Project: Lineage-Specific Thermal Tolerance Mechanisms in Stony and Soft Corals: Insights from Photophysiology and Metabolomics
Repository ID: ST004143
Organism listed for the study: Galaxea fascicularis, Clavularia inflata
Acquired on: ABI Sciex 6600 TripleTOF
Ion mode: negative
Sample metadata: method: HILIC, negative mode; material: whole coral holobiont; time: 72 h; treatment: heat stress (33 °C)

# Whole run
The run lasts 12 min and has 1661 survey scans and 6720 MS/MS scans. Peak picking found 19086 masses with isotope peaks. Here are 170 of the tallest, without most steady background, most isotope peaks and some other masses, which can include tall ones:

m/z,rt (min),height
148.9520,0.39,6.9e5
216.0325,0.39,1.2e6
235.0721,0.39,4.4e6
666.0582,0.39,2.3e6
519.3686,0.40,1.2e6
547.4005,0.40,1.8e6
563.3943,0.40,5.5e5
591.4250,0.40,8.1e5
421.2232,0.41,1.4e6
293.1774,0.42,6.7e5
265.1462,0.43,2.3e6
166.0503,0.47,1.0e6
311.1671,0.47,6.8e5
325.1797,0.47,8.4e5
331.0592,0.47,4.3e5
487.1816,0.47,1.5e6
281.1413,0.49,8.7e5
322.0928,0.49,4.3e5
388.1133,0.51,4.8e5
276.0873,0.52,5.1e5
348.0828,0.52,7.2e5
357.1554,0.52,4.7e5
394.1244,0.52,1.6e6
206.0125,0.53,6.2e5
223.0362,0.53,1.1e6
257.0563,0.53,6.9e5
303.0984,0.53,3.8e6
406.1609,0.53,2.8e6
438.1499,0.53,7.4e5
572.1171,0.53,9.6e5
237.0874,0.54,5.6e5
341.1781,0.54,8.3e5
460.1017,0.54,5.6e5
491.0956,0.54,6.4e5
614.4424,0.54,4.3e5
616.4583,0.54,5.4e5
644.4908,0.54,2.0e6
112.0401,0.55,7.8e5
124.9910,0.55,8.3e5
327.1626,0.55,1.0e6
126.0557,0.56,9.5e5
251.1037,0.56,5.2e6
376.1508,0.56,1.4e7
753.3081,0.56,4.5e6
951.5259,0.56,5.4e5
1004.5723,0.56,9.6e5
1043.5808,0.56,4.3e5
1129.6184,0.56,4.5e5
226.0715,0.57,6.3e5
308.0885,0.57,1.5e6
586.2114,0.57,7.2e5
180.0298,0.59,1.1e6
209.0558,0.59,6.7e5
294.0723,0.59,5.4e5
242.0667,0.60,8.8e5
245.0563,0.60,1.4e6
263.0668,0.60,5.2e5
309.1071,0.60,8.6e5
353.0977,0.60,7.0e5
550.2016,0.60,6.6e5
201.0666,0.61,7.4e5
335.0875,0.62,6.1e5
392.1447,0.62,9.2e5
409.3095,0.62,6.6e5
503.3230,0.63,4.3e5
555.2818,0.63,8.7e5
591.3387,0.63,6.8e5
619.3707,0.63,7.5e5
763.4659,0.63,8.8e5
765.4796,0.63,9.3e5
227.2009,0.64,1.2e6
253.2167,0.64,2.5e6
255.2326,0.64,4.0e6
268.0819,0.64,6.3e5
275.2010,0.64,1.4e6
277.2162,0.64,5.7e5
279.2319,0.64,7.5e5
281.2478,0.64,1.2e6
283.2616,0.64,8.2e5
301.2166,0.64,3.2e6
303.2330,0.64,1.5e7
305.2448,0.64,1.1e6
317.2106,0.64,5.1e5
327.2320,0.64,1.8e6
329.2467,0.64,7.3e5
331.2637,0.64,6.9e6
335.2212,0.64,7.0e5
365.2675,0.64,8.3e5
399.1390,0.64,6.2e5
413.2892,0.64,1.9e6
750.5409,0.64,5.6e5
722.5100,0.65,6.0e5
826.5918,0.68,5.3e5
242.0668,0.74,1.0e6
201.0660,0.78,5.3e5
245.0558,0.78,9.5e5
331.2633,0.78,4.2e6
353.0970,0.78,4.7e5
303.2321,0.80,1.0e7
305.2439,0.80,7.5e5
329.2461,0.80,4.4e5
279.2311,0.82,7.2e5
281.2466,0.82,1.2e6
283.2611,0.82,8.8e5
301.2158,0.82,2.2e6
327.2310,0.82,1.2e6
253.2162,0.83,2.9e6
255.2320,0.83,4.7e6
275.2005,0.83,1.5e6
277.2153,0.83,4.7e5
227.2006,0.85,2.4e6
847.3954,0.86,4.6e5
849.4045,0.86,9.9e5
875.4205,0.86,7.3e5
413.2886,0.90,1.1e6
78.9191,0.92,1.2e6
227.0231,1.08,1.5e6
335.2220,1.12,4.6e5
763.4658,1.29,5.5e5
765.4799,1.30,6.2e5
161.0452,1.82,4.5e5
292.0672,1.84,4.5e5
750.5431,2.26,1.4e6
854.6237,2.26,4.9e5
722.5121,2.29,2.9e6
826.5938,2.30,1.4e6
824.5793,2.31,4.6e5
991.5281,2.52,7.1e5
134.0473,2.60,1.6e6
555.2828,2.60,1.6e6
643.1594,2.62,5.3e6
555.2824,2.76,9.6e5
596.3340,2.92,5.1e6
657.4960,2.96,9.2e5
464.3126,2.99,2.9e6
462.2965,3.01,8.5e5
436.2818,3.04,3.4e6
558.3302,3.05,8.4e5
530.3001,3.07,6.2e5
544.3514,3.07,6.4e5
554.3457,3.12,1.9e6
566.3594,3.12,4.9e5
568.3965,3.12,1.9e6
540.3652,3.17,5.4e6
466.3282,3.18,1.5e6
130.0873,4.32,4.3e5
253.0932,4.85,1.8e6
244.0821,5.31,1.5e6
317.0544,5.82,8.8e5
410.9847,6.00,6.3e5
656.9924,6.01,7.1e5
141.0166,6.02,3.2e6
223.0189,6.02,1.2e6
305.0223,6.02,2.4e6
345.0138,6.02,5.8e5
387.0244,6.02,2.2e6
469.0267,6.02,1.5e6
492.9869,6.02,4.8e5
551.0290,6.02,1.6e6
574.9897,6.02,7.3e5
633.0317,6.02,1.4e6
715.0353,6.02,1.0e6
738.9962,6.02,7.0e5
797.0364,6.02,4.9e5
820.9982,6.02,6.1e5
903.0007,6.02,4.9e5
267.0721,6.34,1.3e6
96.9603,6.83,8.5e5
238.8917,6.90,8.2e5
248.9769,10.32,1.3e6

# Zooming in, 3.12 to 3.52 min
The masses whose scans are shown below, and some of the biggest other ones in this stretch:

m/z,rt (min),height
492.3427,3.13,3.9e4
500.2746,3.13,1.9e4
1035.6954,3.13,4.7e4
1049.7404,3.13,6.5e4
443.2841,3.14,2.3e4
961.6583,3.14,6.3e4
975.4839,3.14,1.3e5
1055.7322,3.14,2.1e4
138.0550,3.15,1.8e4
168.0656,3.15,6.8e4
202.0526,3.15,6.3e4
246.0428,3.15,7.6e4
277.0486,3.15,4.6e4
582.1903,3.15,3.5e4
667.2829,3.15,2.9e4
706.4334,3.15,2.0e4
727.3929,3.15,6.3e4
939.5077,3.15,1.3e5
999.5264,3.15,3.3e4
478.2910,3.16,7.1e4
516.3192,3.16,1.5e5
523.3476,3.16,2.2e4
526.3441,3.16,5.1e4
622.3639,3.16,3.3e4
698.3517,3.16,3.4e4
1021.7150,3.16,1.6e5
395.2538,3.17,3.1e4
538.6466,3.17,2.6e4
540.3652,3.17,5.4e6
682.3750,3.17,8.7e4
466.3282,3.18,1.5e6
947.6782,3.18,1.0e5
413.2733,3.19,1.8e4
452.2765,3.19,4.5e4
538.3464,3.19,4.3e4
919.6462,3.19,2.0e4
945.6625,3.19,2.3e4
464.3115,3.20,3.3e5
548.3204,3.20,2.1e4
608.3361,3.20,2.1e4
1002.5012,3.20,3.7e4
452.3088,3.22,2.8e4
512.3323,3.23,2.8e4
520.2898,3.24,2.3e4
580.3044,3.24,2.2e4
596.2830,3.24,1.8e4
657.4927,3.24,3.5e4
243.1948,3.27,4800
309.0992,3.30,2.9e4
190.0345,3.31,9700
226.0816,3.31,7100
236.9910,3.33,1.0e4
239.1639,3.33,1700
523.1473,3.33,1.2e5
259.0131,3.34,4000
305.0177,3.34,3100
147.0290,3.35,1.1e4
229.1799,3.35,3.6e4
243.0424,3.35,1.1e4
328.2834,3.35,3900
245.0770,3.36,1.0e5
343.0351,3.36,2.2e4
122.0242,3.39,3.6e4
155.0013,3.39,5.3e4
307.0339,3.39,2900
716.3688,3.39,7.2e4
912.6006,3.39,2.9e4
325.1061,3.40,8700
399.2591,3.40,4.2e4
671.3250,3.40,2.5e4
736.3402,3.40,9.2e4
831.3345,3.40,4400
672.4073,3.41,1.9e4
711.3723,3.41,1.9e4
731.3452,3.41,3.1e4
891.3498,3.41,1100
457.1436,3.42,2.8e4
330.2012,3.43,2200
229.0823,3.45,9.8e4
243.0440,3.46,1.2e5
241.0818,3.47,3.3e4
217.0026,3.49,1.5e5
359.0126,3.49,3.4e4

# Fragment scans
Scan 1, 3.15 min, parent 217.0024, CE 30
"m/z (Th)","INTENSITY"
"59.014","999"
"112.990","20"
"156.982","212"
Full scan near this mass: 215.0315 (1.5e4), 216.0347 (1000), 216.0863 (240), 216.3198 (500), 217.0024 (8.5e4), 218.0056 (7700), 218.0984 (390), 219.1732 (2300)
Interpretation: Tentative composition C7H6ClN2O4-. Estimated probability 0.54.
Peak assignments:
  59.014: C2H3O2-
  156.982: C5H2ClN2O2- (loss of C2H4O2)

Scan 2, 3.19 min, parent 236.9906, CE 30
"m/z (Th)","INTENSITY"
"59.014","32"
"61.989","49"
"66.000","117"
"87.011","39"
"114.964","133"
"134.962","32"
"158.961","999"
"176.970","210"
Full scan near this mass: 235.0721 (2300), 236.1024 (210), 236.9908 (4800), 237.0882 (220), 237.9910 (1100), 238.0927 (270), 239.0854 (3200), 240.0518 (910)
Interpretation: Likely inorganic or metal-containing ion. This scan alone may not settle the call. Estimated probability 0.78.

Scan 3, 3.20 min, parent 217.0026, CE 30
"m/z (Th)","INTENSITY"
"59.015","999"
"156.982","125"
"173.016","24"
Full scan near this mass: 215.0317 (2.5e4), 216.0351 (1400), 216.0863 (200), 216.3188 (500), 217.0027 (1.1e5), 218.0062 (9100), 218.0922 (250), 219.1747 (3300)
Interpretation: Tentative composition C7H6ClN2O4-. Estimated probability 0.54.
Peak assignments:
  59.015: C2H3O2-
  156.982: C5H2ClN2O2- (loss of C2H4O2)

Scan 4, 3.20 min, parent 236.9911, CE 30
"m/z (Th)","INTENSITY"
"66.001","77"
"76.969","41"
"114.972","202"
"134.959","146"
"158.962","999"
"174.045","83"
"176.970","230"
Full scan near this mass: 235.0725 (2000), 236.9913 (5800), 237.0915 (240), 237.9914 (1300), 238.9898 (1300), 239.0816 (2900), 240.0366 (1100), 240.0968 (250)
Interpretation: Likely inorganic or metal-containing ion. Estimated probability 0.80.

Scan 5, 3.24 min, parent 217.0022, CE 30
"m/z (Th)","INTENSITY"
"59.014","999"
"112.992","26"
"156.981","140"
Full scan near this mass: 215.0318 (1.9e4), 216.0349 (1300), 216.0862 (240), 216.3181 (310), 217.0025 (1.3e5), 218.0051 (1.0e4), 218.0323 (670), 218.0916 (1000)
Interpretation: Tentative composition C7H6ClN2O4-. Estimated probability 0.54.
Peak assignments:
  59.014: C2H3O2-
  156.981: C5H2ClN2O2- (loss of C2H4O2)

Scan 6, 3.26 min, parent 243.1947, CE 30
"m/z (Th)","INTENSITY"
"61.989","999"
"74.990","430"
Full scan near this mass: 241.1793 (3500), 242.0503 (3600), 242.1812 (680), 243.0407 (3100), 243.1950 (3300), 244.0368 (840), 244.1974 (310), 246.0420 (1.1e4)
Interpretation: Tentative composition C14H27O3-. This scan alone may not settle the call. Some main peaks are unassigned, so the spectrum may be mixed. The spectrum may be mixed.

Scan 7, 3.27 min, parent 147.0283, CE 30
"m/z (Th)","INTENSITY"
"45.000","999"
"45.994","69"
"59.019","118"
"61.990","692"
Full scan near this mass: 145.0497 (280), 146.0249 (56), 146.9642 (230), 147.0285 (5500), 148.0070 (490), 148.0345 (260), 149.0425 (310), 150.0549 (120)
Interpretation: Tentative composition C5H7O5-. Estimated probability 0.62.
Peak assignments:
  45.000: CHO2-

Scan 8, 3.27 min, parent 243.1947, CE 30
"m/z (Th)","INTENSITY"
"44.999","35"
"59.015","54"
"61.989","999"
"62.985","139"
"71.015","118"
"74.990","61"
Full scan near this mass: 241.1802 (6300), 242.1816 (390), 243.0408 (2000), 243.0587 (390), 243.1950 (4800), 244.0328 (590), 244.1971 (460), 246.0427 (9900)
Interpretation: Tentative composition C14H27O3-. This scan alone may not settle the call. Some main peaks are unassigned, so the spectrum may be mixed.

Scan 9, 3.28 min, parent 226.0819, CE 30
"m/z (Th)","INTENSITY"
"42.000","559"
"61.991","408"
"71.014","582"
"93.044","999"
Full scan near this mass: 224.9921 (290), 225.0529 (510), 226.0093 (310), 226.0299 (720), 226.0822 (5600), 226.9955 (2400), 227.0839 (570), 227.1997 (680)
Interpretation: Tentative composition C9H12N3O4-. Estimated probability 0.60.
Peak assignments:
  42.000: CNO-
  71.014: C3H3O2-
  93.044: C5H5N2-

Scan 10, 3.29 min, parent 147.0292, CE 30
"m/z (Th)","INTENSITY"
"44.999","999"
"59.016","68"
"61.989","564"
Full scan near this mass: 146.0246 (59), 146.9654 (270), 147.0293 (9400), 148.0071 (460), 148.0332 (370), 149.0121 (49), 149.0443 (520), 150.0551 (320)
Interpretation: Tentative composition C5H7O5-. Estimated probability 0.62.
Peak assignments:
  44.999: CHO2-

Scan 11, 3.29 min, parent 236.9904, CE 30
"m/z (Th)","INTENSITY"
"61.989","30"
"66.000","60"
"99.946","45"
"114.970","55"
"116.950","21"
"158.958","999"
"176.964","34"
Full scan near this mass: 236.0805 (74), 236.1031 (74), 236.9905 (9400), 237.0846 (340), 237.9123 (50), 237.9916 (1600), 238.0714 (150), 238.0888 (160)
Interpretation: Likely inorganic or metal-containing ion. Estimated probability 0.80.

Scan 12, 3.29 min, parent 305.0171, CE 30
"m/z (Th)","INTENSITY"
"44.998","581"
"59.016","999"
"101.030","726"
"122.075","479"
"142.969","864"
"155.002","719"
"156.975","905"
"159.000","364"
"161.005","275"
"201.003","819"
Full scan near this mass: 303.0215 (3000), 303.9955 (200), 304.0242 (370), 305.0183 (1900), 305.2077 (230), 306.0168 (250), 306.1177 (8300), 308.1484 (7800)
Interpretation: Tentative composition C7H13O11S-. This ion alone may not settle the call. Some main peaks are unassigned, so the spectrum may be mixed.

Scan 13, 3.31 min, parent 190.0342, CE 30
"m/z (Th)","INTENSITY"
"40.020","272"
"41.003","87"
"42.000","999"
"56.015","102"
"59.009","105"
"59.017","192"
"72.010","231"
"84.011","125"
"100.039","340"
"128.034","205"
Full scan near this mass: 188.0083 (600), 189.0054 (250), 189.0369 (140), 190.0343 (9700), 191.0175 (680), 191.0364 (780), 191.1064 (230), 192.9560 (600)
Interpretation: Ion C6H8NO6-, likely [M-H]- of C6H9NO6; structure open. Estimated probability 0.83. Likely class: Carboxylic acids and derivatives.
Structure candidates for C6H9NO6 [M-H]-, most likely first:
  0.12 3-hydroxy-2-[(2-methoxy-2-oxoacetyl)amino]propanoic acid, COC(=O)C(=O)NC(CO)C(=O)O
  0.03 Nitrilotriacetic acid, O=C(O)CN(CC(=O)O)CC(=O)O
  0.85 other
Peak assignments:
  40.020: C2H2N-
  41.003: C2HO-
  42.000: CNO-
  56.015: C2H2NO-
  72.010: C2H2NO2-
  84.011: C3H2NO2-
  100.039: C4H6NO2- (loss of C2H2O4)
  128.034: C5H6NO3- (loss of CH2O3)

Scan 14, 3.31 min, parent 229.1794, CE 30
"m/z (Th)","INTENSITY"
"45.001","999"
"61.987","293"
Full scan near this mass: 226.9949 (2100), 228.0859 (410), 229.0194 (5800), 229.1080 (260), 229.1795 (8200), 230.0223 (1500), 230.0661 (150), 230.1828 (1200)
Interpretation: Tentative composition C13H25O3-. This scan alone may not settle the call. Some main peaks are unassigned, so the spectrum may be mixed.

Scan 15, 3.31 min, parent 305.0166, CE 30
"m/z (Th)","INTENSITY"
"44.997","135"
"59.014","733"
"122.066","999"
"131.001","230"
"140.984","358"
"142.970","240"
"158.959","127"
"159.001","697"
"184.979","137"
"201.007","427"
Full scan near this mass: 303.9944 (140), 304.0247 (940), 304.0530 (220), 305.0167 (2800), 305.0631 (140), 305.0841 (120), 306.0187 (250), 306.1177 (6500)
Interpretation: Composition C7H13O11S-; not identified further. This ion alone may not settle the call. Some main peaks are unassigned, so the spectrum may be mixed.

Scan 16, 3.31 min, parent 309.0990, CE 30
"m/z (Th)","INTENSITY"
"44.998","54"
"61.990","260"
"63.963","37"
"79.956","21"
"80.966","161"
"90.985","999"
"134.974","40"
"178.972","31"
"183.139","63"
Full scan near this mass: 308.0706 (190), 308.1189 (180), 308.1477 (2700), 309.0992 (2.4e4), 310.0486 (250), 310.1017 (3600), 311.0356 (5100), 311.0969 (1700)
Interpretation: Composition C12H21O7S-; not identified further. Estimated probability 0.98. Likely class: Fatty Acyls. This scan alone may not settle the call.
Peak assignments:
  44.998: CHO2-
  80.966: HO3S-
  90.985: C2H3O2S-
  134.974: C3H3O4S-
  183.139: C11H19O2-

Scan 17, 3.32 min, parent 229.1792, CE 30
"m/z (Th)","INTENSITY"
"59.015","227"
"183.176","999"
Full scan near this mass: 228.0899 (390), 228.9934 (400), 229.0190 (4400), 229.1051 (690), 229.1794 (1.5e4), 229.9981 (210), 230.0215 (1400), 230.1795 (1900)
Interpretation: Tentative composition C13H25O3-. This scan alone may not settle the call. Estimated probability 0.84.
Peak assignments:
  59.015: C2H3O2-
  183.176: C12H23O- (loss of CH2O2)

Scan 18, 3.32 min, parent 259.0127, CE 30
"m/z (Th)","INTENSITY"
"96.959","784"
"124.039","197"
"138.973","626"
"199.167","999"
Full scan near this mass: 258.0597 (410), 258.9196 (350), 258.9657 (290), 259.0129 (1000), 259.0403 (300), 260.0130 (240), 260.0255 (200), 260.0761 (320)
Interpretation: Ion C6H11O9S-, likely [M-H]- of C6H12O9S; structure open. Estimated probability 0.72. The spectrum may be mixed.
Structure candidates for C6H12O9S [M-H]-, most likely first:
  0.38 galactose 6-sulfate, O=S(=O)(O)OCC1OC(O)C(O)C(O)C1O
  0.13 3-O-sulfo-galactopyranose, O=S(=O)(O)OC1C(O)C(O)OC(CO)C1O
  0.05 4-(Hydrogen sulfate)-galactopyranose, O=S(=O)(O)OC1C(CO)OC(O)C(O)C1O
  0.44 other
Peak assignments:
  96.959: HO4S-
  138.973: C2H3O5S-

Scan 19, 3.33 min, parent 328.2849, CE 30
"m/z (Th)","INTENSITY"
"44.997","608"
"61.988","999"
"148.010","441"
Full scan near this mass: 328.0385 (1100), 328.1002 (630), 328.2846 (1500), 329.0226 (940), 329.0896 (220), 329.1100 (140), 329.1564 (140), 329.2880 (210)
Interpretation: Tentative composition C19H38NO3-. Estimated probability 0.52. The spectrum may be mixed.
Peak assignments:
  44.997: CHO2-

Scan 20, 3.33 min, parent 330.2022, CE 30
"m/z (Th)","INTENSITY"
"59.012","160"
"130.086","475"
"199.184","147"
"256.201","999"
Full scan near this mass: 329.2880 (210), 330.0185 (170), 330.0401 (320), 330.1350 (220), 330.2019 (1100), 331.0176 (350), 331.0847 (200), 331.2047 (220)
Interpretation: Tentative composition C15H28N3O5-. Estimated probability 0.51.
Structure candidates for C15H29N3O5 [M-H]-, most likely first:
  0.28 Ser-Leu-Leu, CC(C)CC(NC(=O)C(CC(C)C)NC(=O)C(N)CO)C(=O)O
  0.04 Ile-Ser-Ile, CCC(C)C(N)C(=O)NC(CO)C(=O)NC(C(=O)O)C(C)CC
  0.68 other
Peak assignments:
  130.086: C6H12NO2-
  199.184: C11H23N2O-
  256.201: C13H26N3O2- (loss of C2H2O3)

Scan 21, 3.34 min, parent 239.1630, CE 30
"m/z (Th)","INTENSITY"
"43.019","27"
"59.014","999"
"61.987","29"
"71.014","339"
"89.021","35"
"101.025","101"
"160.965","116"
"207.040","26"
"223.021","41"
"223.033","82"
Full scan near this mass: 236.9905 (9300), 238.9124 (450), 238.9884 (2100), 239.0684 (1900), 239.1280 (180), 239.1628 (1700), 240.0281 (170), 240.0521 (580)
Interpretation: Tentative composition C14H23O3-. Estimated probability 0.61. The spectrum may be mixed.
Peak assignments:
  59.014: C2H3O2-
  71.014: C3H3O2-
  101.025: C4H5O3-

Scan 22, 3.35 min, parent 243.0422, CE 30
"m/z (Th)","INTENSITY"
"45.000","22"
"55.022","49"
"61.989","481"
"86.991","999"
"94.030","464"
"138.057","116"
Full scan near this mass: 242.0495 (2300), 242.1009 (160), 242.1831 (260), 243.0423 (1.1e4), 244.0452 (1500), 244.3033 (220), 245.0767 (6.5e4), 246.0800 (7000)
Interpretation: Composition C9H11N2O4S-; not identified further. Estimated probability 0.93. Likely class: Carboxylic acids and derivatives. This scan alone may not settle the call.
Peak assignments:
  86.991: C3H3OS-
  94.030: C5H4NO-
  138.057: C7H8NO2-

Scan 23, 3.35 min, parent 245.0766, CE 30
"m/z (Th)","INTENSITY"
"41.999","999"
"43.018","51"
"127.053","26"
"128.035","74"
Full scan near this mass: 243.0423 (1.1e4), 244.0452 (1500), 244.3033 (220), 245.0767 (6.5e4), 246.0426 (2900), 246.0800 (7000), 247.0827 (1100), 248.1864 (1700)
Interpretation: Ion C9H13N2O6-, likely [M-H]- of C9H14N2O6; structure open. Estimated probability 0.95.
Structure candidates for C9H14N2O6 [M-H]-, most likely first:
  0.19 CCOC(=O)C(=O)NC(CCC(N)=O)C(=O)O (in silico)
  0.81 other
Peak assignments:
  41.999: CNO-
  43.018: C2H3O-
  128.035: C5H6NO3-

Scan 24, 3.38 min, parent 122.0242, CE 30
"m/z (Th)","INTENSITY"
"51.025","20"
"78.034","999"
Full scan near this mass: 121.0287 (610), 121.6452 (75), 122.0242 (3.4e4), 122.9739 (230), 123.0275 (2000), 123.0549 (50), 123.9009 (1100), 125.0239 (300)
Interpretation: Tentatively nicotinic acid, O=C(O)c1cccnc1 (C6H5NO2, [M-H]-). Estimated probability 0.52.
Structure candidates for C6H5NO2 [M-H]-, most likely first:
  0.52 nicotinic acid, O=C(O)c1cccnc1
  0.16 Isonicotinic acid, O=C(O)c1ccncc1
  0.05 5-cyanopent-2-ynoic acid, N#CCCC#CC(=O)O
  0.27 other
Peak assignments:
  78.034: C5H4N- (loss of CO2)

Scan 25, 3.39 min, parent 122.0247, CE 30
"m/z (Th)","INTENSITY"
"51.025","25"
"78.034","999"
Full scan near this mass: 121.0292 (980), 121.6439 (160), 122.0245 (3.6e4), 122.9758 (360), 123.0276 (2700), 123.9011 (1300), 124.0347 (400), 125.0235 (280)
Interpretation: Tentatively nicotinic acid, O=C(O)c1cccnc1 (C6H5NO2, [M-H]-). Estimated probability 0.52.
Structure candidates for C6H5NO2 [M-H]-, most likely first:
  0.52 nicotinic acid, O=C(O)c1cccnc1
  0.16 Isonicotinic acid, O=C(O)c1ccncc1
  0.05 5-cyanopent-2-ynoic acid, N#CCCC#CC(=O)O
  0.27 other
Peak assignments:
  78.034: C5H4N- (loss of CO2)

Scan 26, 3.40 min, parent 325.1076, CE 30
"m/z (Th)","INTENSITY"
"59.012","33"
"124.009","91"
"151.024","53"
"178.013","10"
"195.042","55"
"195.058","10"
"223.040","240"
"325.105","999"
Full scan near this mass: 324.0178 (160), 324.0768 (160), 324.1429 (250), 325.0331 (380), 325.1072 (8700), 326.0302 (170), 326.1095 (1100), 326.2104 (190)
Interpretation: Likely CC(C)(CO)C(O)C(=O)NCCC(=O)NCCS(=O)(=O)O (C11H22N2O7S, [M-H]-). Estimated probability 0.77. Likely class: Carboxylic acids and derivatives.
Structure candidates for C11H22N2O7S [M-H]-, most likely first:
  0.77 CC(C)(CO)C(O)C(=O)NCCC(=O)NCCS(=O)(=O)O
  0.23 other
Peak assignments:
  124.009: C2H6NO3S- taurine
  195.058: C9H11N2OS-
  223.040: C6H11N2O5S- (*C(=O)NCCC(=O)NCCS(=O)(=O)O)
  325.105: C11H21N2O7S- precursor

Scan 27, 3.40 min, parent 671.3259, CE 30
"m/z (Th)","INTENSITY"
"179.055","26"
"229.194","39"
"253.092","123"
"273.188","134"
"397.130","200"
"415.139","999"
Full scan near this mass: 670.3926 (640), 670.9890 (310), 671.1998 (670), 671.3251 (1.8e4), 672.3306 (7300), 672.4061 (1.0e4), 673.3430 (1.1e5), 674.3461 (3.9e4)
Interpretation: Tentative composition C33H51O14-. Some main peaks are unassigned, so the spectrum may be mixed.

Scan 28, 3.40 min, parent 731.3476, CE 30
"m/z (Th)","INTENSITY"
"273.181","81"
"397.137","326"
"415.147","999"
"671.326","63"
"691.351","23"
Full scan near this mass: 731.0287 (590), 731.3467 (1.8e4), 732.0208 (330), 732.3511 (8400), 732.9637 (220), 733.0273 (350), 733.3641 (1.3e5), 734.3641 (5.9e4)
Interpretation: Tentative composition C35H55O16-. Estimated probability 0.65.
Peak assignments:
  397.137: C15H25O12-
  415.147: C15H27O13-
  671.326: C33H51O14- (loss of C2H4O2)

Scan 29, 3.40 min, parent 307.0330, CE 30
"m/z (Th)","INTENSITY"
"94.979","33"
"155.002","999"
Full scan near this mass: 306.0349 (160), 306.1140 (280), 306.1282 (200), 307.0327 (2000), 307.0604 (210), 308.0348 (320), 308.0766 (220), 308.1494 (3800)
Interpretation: Composition C7H15O11S-; not identified further. This ion alone may not settle the call. Estimated probability 0.94.
Peak assignments:
  155.002: C3H7O5S-

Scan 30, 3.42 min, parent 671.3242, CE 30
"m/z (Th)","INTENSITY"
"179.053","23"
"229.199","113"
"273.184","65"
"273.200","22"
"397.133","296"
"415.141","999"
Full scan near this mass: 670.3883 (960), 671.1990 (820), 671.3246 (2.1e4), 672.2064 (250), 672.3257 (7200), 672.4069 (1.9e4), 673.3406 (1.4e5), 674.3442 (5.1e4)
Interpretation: Tentative composition C33H51O14-.
Peak assignments:
  229.199: C17H25-
  273.184: C18H25O2-
  397.133: C15H25O12-
  415.141: C15H27O13-

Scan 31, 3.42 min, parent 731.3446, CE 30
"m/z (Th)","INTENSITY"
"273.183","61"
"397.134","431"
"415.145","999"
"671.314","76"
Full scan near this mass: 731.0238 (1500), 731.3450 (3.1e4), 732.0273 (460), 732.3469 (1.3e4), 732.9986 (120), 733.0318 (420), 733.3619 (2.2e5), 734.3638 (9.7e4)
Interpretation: Tentative composition C35H55O16-.
Peak assignments:
  273.183: C18H25O2-
  415.145: C15H27O13-

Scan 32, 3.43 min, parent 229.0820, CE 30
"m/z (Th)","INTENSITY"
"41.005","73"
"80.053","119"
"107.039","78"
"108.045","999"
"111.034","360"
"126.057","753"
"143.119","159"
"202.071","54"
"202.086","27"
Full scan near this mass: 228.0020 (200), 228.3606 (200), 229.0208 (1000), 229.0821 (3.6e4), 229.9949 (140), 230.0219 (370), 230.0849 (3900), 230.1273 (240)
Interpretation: Tentative composition C9H13N2O5-. Estimated probability 0.51.
Peak assignments:
  41.005: C2HO-
  108.045: C6H6NO-
  126.057: C6H8NO2-
  202.071: C8H12NO5- (loss of HCN)

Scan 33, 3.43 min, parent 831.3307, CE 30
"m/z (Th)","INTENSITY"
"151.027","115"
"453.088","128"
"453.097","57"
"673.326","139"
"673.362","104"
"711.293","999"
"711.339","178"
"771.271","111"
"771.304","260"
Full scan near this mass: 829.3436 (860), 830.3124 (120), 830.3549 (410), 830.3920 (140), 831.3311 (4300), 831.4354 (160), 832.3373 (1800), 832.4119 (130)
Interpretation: Tentative composition C38H55O20-. This scan alone may not settle the call. Estimated probability 0.81.
Peak assignments:
  151.027: C4H7O6-
  711.293: C34H47O16-
  771.271: C35H47O19- (loss of C3H8O)
  771.304: C36H51O18- (loss of C2H4O2)

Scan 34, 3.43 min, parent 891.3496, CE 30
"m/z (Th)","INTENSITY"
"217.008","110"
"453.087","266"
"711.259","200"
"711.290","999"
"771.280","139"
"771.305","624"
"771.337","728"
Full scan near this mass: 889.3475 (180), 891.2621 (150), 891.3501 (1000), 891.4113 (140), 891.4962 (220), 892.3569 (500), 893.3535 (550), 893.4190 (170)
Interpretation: Tentative composition C40H59O22-. This ion alone may not settle the call. Estimated probability 0.58.
Peak assignments:
  711.290: C34H47O16-
  771.305: C36H51O18-

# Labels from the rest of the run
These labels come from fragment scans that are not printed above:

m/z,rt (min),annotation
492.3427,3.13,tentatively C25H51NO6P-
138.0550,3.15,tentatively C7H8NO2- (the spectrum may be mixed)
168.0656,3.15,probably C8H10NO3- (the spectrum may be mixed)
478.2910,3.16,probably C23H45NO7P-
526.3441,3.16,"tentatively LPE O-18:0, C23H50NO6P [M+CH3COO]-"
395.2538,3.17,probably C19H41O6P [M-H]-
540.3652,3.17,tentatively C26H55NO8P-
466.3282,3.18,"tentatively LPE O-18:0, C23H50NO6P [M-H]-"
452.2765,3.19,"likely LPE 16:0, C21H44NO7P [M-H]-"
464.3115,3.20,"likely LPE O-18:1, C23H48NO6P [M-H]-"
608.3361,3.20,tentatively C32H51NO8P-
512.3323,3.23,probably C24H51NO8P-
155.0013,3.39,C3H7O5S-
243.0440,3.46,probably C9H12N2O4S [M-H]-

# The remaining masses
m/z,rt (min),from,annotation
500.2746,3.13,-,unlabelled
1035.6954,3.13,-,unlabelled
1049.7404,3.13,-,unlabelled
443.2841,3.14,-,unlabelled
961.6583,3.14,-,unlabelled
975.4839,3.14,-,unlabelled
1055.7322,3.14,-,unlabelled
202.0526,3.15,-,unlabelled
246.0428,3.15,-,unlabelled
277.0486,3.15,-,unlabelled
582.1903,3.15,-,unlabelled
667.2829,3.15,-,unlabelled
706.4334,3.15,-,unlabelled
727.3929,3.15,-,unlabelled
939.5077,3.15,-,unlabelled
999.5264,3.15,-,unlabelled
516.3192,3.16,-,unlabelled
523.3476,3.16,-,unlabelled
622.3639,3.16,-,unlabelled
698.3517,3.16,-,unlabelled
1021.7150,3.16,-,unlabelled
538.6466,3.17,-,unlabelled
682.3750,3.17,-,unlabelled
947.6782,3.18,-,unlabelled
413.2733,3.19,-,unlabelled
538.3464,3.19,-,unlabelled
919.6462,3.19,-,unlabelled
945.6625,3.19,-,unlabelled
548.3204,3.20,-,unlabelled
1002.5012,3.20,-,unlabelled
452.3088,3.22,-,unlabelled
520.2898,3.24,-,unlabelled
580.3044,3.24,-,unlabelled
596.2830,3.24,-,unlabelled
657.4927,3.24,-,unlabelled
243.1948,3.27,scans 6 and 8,tentatively C14H27O3- (the spectrum may be mixed)
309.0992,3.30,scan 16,probably C12H21O7S-
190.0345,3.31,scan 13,probably C6H9NO6 [M-H]-
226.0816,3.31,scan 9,tentatively C9H12N3O4-
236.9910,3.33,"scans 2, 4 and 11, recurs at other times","probably an inorganic or metal-containing ion (perhaps background, or a peak's tail)"
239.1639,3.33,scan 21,tentatively C14H23O3- (the spectrum may be mixed)
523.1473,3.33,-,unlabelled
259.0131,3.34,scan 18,probably C6H12O9S [M-H]- (the spectrum may be mixed)
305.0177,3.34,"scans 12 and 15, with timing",probably [M+HCOO]- of the molecule that gives 259.0131 (C6H12O9S)
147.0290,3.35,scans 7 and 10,tentatively C5H7O5-
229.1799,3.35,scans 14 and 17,tentatively C13H25O3- (the spectrum may be mixed)
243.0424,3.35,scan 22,probably C9H11N2O4S-
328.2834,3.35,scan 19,tentatively C19H38NO3- (the spectrum may be mixed)
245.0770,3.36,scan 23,probably C9H14N2O6 [M-H]-
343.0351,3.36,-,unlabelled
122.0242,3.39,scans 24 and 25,"tentatively nicotinic acid, C6H5NO2 [M-H]-"
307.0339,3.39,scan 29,probably C7H15O11S-
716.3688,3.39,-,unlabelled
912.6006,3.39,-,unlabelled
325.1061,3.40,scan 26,"likely CC(C)(CO)C(O)C(=O)NCCC(=O)NCCS(=O)(=O)O, C11H22N2O7S [M-H]-"
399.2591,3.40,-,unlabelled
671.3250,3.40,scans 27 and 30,tentatively C33H51O14- (the spectrum may be mixed)
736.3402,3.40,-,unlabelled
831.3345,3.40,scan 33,tentatively C38H55O20-
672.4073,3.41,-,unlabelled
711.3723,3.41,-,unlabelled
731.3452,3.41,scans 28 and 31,tentatively C35H55O16-
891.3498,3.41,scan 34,tentatively C40H59O22-
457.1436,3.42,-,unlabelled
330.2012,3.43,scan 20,tentatively C15H28N3O5-
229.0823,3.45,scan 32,tentatively C9H13N2O5-
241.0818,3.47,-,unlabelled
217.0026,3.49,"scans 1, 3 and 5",tentatively C7H6ClN2O4-
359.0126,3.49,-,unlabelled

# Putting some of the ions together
- At 3.34 min, 2 masses probably come from one molecule, C6H12O9S: 259.0131 [M-H]- and 305.0177 [M+HCOO]-.